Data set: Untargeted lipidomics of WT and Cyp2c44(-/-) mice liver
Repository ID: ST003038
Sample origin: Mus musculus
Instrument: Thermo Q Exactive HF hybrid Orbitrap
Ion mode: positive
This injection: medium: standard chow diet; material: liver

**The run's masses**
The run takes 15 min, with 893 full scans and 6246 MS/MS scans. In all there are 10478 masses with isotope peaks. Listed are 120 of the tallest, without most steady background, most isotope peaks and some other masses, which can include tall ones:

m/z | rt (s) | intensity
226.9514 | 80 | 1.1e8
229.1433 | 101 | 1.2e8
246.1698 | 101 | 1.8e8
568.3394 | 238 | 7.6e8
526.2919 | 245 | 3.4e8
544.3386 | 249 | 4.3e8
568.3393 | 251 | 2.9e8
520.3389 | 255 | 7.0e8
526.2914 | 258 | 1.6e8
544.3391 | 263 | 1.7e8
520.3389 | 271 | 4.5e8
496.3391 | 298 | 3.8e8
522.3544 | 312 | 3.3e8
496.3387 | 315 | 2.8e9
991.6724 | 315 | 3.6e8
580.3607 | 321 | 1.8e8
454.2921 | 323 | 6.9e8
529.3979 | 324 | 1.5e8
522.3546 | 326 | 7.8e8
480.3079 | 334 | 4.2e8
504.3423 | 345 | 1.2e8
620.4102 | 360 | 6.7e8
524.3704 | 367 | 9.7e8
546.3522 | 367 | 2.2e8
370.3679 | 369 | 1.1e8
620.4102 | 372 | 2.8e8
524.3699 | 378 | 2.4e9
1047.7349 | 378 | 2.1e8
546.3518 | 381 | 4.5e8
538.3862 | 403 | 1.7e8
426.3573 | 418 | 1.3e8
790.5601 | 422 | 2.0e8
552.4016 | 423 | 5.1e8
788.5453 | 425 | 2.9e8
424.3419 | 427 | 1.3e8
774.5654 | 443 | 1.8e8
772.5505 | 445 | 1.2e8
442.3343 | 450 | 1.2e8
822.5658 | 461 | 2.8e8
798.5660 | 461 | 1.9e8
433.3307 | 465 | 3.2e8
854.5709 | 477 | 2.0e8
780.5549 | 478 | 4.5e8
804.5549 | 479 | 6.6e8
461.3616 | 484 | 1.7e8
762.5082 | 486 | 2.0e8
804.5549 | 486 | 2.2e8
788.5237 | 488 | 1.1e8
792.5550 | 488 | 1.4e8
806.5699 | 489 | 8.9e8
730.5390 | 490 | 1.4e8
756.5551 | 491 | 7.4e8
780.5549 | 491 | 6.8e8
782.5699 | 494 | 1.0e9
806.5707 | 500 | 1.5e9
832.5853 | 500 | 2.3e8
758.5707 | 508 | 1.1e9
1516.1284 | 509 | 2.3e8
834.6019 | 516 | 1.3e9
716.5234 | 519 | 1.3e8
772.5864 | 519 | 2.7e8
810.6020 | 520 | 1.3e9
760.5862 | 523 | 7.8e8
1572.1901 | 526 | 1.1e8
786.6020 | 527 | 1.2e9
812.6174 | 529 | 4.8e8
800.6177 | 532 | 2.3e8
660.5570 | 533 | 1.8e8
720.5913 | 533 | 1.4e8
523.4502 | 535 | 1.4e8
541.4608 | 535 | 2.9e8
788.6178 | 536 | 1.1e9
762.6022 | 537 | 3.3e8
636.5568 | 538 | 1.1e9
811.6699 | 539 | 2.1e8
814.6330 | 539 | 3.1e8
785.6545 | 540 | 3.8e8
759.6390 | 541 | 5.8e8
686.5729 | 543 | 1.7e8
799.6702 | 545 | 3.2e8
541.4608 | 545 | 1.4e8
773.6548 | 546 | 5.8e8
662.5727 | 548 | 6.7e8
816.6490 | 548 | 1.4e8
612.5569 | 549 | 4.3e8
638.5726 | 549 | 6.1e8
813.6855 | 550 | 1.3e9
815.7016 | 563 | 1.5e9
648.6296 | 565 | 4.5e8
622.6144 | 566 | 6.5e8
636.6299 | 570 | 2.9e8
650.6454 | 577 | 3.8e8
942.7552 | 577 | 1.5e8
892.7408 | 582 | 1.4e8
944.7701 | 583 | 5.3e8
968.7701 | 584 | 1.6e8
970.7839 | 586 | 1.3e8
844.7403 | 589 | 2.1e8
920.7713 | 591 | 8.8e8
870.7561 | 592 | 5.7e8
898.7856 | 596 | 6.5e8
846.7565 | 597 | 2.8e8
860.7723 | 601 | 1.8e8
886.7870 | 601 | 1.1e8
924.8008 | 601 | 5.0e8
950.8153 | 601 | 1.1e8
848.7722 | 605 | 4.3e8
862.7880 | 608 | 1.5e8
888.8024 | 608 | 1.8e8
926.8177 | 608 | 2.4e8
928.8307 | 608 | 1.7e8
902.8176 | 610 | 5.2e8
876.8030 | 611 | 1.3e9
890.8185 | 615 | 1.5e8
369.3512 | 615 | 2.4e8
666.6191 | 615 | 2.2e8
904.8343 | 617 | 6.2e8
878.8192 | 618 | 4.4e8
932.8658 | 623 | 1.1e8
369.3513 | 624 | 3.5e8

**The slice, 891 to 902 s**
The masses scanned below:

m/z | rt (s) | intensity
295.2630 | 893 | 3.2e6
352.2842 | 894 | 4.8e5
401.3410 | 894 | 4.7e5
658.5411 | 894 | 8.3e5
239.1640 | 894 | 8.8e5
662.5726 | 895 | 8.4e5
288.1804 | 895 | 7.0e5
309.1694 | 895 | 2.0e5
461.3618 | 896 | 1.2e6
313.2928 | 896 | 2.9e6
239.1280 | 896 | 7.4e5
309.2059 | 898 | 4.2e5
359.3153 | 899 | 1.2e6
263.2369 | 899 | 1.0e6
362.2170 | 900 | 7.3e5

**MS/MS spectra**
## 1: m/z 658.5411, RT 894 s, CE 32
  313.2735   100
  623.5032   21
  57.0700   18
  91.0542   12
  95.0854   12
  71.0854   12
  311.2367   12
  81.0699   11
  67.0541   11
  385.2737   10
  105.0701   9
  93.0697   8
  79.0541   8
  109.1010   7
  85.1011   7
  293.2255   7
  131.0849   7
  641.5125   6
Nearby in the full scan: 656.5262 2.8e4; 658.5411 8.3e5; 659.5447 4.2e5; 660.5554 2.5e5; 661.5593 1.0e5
DG 16:0_22:6, C41H68O5, [M+NH4]+; diacylglycerol by its class-specific fragments.
Fragment ions:
57.0700 = C4H9+
67.0541 = C5H7+
71.0854 = C5H11+
79.0541 = C6H7+
81.0699 = C6H9+
85.1011 = C6H13+
91.0542 = C7H7+
93.0697 = C7H9+
95.0854 = C7H11+
105.0701 = C8H9+
109.1010 = C8H13+
131.0849 = C10H11+
293.2255 = C22H29+
311.2367 = C22H31O+
313.2735 = C19H37O3+
385.2737 = C25H37O3+
623.5032 = C41H67O4+
641.5125 = C41H69O5+

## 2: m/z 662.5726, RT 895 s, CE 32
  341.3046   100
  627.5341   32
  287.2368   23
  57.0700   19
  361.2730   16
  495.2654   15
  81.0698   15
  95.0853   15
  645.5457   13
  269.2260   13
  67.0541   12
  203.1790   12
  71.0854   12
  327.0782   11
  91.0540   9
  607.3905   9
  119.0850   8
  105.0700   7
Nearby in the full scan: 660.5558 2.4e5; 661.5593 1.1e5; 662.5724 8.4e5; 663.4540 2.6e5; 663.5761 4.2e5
Lipid: DG 18:0_20:4 (C41H72O5, [M+NH4]+).
Fragment ions:
57.0700 = C4H9+
67.0541 = C5H7+
71.0854 = C5H11+
81.0698 = C6H9+
91.0540 = C7H7+
95.0853 = C7H11+
105.0700 = C8H9+
119.0850 = C9H11+
203.1790 = C15H23+
269.2260 = C20H29+
287.2368 = C20H31O+
341.3046 = C21H41O3+
361.2730 = C23H37O3+
627.5341 = C41H71O4+
645.5457 = C41H73O5+

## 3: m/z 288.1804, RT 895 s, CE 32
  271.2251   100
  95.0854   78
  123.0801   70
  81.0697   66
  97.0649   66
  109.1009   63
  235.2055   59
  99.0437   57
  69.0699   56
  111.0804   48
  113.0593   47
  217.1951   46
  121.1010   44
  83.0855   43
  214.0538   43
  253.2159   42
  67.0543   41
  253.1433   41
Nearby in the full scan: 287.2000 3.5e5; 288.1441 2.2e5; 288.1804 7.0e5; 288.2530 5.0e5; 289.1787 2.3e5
Tentative composition C14H26NO5+. The spectrum may be mixed.
Fragment ions:
67.0543 = C5H7+
69.0699 = C5H9+
81.0697 = C6H9+
83.0855 = C6H11+
95.0854 = C7H11+
97.0649 = C6H9O+
99.0437 = C5H7O2+
109.1009 = C8H13+
111.0804 = C7H11O+
113.0593 = C6H9O2+
253.1433 = C14H21O4+

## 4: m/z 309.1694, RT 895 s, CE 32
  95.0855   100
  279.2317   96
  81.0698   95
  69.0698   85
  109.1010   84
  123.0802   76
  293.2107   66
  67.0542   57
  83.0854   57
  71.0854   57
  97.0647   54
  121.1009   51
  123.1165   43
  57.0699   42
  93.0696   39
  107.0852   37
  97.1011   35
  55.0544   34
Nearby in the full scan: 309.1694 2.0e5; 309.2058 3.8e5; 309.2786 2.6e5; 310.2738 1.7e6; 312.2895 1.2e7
Tentative composition C17H25O5+. The spectrum may be mixed.
Fragment ions:
55.0544 = C4H7+
57.0699 = C4H9+
67.0542 = C5H7+
69.0698 = C5H9+
71.0854 = C5H11+
81.0698 = C6H9+
83.0854 = C6H11+
93.0696 = C7H9+
95.0855 = C7H11+
97.0647 = C6H9O+
97.1011 = C7H13+
107.0852 = C8H11+
109.1010 = C8H13+

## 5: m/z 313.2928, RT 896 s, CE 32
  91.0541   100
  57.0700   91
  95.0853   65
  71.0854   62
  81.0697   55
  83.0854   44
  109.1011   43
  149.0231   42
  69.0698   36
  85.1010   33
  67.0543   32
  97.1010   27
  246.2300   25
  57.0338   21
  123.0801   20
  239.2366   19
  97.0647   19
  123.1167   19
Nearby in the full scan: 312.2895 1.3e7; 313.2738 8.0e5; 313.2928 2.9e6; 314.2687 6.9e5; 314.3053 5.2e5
C19H38NO2+; most likely C19H34O2 as [M+NH4]+. No structure assigned. What was isolated is the M+1 isotope of that ion.

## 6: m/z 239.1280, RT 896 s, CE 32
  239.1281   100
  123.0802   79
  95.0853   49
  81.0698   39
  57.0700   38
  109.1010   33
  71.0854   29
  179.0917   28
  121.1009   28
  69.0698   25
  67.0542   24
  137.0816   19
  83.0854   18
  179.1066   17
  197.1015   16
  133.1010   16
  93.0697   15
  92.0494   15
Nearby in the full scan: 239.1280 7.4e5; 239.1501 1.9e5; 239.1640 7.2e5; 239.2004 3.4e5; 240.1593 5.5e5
Formula candidates: C13H19O4+, score 0.93. Assuming C13H19O4+: assigned ions: 179.1066 C11H15O2+, 137.0816 C5H13O4+, 133.1010 C10H13+, 109.1010 C8H13+, 95.0853 C7H11+, 93.0697 C7H9+, 83.0854 C6H11+, 81.0698 C6H9+, 71.0854 C5H11+, 69.0698 C5H9+, 67.0542 C5H7+, 57.0700 C4H9+. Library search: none. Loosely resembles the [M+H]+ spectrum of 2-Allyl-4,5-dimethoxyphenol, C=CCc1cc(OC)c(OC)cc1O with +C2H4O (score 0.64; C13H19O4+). The spectrum may be mixed.

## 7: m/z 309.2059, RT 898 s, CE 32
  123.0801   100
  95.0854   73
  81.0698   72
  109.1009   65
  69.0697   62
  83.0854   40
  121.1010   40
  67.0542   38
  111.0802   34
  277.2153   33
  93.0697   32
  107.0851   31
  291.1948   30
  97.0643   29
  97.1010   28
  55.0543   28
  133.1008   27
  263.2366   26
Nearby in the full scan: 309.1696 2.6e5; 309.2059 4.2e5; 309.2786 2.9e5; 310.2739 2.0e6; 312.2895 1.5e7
The ion is C18H29O4+.
Fragment ions:
55.0543 = C4H7+
67.0542 = C5H7+
69.0697 = C5H9+
81.0698 = C6H9+
83.0854 = C6H11+
93.0697 = C7H9+
95.0854 = C7H11+
97.0643 = C6H9O+
97.1010 = C7H13+
107.0851 = C8H11+
109.1009 = C8H13+
111.0802 = C7H11O+
133.1008 = C10H13+
291.1948 = C18H27O3+

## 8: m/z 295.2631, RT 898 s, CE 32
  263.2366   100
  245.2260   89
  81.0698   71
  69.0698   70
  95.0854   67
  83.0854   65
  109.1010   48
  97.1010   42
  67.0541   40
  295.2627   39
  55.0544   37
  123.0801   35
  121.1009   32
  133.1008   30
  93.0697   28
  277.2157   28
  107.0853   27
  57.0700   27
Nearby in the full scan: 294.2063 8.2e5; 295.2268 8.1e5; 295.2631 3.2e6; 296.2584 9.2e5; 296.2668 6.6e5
The ion is C19H35O2+.
Fragment ions:
55.0544 = C4H7+
57.0700 = C4H9+
67.0541 = C5H7+
69.0698 = C5H9+
81.0698 = C6H9+
83.0854 = C6H11+
93.0697 = C7H9+
95.0854 = C7H11+
97.1010 = C7H13+
107.0853 = C8H11+
109.1010 = C8H13+
133.1008 = C10H13+
245.2260 = C18H29+
263.2366 = C18H31O+
295.2627 = C19H35O2+ (precursor)

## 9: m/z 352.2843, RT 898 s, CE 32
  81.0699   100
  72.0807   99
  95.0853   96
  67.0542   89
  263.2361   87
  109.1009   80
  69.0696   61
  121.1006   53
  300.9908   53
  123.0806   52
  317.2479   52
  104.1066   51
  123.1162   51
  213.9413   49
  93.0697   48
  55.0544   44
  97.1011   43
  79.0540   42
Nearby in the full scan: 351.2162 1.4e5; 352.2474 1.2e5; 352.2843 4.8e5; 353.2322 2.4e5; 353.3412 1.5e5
The ion is C21H38NO3+.
Fragment ions:
55.0544 = C4H7+
67.0542 = C5H7+
69.0696 = C5H9+
79.0540 = C6H7+
81.0699 = C6H9+
93.0697 = C7H9+
95.0853 = C7H11+
97.1011 = C7H13+
109.1009 = C8H13+
263.2361 = C18H31O+
317.2479 = C21H33O2+

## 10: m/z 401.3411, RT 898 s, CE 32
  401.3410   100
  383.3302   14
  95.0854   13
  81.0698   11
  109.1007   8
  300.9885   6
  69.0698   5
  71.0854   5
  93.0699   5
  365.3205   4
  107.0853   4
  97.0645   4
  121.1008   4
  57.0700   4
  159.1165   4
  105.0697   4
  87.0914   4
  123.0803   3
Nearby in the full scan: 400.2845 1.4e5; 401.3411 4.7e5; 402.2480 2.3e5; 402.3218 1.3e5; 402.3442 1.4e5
The ion is C27H45O2+. Likely class: Steroids and steroid derivatives.
Fragment ions:
57.0700 = C4H9+
69.0698 = C5H9+
71.0854 = C5H11+
81.0698 = C6H9+
93.0699 = C7H9+
95.0854 = C7H11+
97.0645 = C6H9O+
105.0697 = C8H9+
107.0853 = C8H11+
109.1007 = C8H13+
159.1165 = C12H15+
365.3205 = C27H41+
383.3302 = C27H43O+
401.3410 = C27H45O2+ (precursor)

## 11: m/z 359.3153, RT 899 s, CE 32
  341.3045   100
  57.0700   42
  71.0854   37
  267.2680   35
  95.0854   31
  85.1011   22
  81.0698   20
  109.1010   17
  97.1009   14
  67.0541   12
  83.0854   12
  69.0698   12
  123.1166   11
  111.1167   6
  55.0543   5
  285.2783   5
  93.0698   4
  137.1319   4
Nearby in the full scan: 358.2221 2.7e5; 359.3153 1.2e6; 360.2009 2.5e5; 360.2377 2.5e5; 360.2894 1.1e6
The ion is C21H43O4+. Likely class: Glycerolipids.
Fragment ions:
55.0543 = C4H7+
57.0700 = C4H9+
67.0541 = C5H7+
69.0698 = C5H9+
71.0854 = C5H11+
81.0698 = C6H9+
83.0854 = C6H11+
85.1011 = C6H13+
93.0698 = C7H9+
95.0854 = C7H11+
97.1009 = C7H13+
109.1010 = C8H13+
111.1167 = C8H15+
267.2680 = C18H35O+
285.2783 = C18H37O2+
341.3045 = C21H41O3+

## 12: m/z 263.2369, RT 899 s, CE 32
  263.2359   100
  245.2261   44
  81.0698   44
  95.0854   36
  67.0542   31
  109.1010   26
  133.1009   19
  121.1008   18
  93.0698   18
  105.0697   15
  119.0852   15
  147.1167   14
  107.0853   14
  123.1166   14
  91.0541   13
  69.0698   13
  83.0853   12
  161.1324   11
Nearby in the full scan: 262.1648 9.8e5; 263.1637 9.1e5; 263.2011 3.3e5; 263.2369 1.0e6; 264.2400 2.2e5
The ion is C18H31O+. The spectrum may be mixed.
Fragment ions:
67.0542 = C5H7+
69.0698 = C5H9+
81.0698 = C6H9+
83.0853 = C6H11+
91.0541 = C7H7+
93.0698 = C7H9+
95.0854 = C7H11+
105.0697 = C8H9+
107.0853 = C8H11+
109.1010 = C8H13+
119.0852 = C9H11+
133.1009 = C10H13+
147.1167 = C11H15+
161.1324 = C12H17+
245.2261 = C18H29+
263.2359 = C18H31O+ (precursor)

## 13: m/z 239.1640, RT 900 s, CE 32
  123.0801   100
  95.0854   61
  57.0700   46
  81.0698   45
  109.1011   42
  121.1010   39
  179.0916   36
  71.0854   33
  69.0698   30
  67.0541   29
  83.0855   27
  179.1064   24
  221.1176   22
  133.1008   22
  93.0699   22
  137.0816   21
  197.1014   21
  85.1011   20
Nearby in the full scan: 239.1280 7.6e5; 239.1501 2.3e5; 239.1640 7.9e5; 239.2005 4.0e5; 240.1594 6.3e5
Formula candidates: C14H23O3+, score 0.87. Assuming C14H23O3+: fragment formulas: 179.1064 C11H15O2+, 133.1008 C10H13+, 109.1011 C8H13+, 95.0854 C7H11+, 93.0699 C7H9+, 85.1011 C6H13+, 83.0855 C6H11+, 81.0698 C6H9+, 71.0854 C5H11+, 69.0698 C5H9+, 67.0541 C5H7+, 57.0700 C4H9+. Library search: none. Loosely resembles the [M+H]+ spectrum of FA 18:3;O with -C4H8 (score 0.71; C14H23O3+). The spectrum may be mixed.

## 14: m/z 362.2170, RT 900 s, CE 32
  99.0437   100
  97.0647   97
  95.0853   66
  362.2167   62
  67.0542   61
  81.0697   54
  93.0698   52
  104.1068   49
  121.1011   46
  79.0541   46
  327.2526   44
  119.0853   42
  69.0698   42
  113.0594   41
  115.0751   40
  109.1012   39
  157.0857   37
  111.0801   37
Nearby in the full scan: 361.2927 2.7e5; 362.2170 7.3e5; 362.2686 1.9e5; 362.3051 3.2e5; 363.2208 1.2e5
Tentative composition C17H32NO7+. This spectrum alone may not be enough to confirm it. The spectrum may be mixed.
Fragment ions:
67.0542 = C5H7+
69.0698 = C5H9+
79.0541 = C6H7+
81.0697 = C6H9+
93.0698 = C7H9+
95.0853 = C7H11+
97.0647 = C6H9O+
99.0437 = C5H7O2+
109.1012 = C8H13+
111.0801 = C7H11O+
113.0594 = C6H9O2+
115.0751 = C6H11O2+
119.0853 = C9H11+
157.0857 = C8H13O3+
362.2167 = C17H32NO7+ (precursor)

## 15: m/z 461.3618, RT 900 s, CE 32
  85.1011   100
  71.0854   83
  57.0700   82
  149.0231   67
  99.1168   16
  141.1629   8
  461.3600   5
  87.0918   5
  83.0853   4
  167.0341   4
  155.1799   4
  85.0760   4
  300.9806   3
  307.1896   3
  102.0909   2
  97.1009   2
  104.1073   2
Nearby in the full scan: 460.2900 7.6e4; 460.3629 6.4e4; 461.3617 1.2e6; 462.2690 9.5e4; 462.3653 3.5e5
[M+H]+ of C29H48O4; a weak lead is CC(C)CCCCCCCCOC(=O)c1ccccc1C(=O)OCCCCCCCC(C)C or something close to it.
Possible structures for C29H48O4 [M+H]+ (probability):
CC(C)CCCCCCCCOC(=O)c1ccccc1C(=O)OCCCCCCCC(C)C (8%)
1-O-decyl 2-O-undecyl benzene-1,2-dicarboxylate, CCCCCCCCCCCOC(=O)c1ccccc1C(=O)OCCCCCCCCCC (8%)
CC(C)CCCCCCCCCCOC(=O)c1ccccc1C(=O)OCCCCCC(C)C (5%)
1-O-decyl 2-O-(9-methyldecyl) benzene-1,2-dicarboxylate, CCCCCCCCCCOC(=O)c1ccccc1C(=O)OCCCCCCCCC(C)C (4%)
2-O-(8-methylnonyl) 1-O-undecyl benzene-1,2-dicarboxylate, CCCCCCCCCCCOC(=O)c1ccccc1C(=O)OCCCCCCCC(C)C (3%)
not listed (72%)
Fragment ions:
57.0700 = C4H9+
71.0854 = C5H11+
83.0853 = C6H11+
85.1011 = C6H13+
99.1168 = C7H15+
141.1629 = C10H21+
149.0231 = C8H5O3+
167.0341 = C8H7O4+
461.3600 = C29H49O4+ (precursor)

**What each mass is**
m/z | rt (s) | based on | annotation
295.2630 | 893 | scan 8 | C19H35O2+
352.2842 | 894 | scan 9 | C21H38NO3+
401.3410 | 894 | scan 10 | C27H45O2+
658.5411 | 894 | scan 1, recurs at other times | DG 16:0_22:6, C41H68O5 [M+NH4]+ (perhaps background, or a peak's tail)
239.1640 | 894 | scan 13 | no label
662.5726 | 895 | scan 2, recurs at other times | DG 18:0_20:4, C41H72O5 [M+NH4]+ (perhaps background, or a peak's tail)
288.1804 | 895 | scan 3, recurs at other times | tentatively C14H26NO5+ (the spectrum may be mixed) (perhaps background, or a peak's tail)
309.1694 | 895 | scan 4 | tentatively C17H25O5+ (the spectrum may be mixed)
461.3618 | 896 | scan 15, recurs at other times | tentatively CC(C)CCCCCCCCOC(=O)c1ccccc1C(=O)OCCCCCCCC(C)C or an isomer, C29H48O4 [M+H]+, usually a lab contaminant (perhaps background, or a peak's tail)
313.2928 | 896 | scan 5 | perhaps an isotope peak of C19H38NO2+
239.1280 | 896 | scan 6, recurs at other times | no label (perhaps background, or a peak's tail)
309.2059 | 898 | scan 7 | C18H29O4+
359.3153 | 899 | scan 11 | C21H43O4+
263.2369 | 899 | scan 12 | C18H31O+ (the spectrum may be mixed)
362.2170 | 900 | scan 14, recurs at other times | tentatively C17H32NO7+ (the spectrum may be mixed) (perhaps background, or a peak's tail)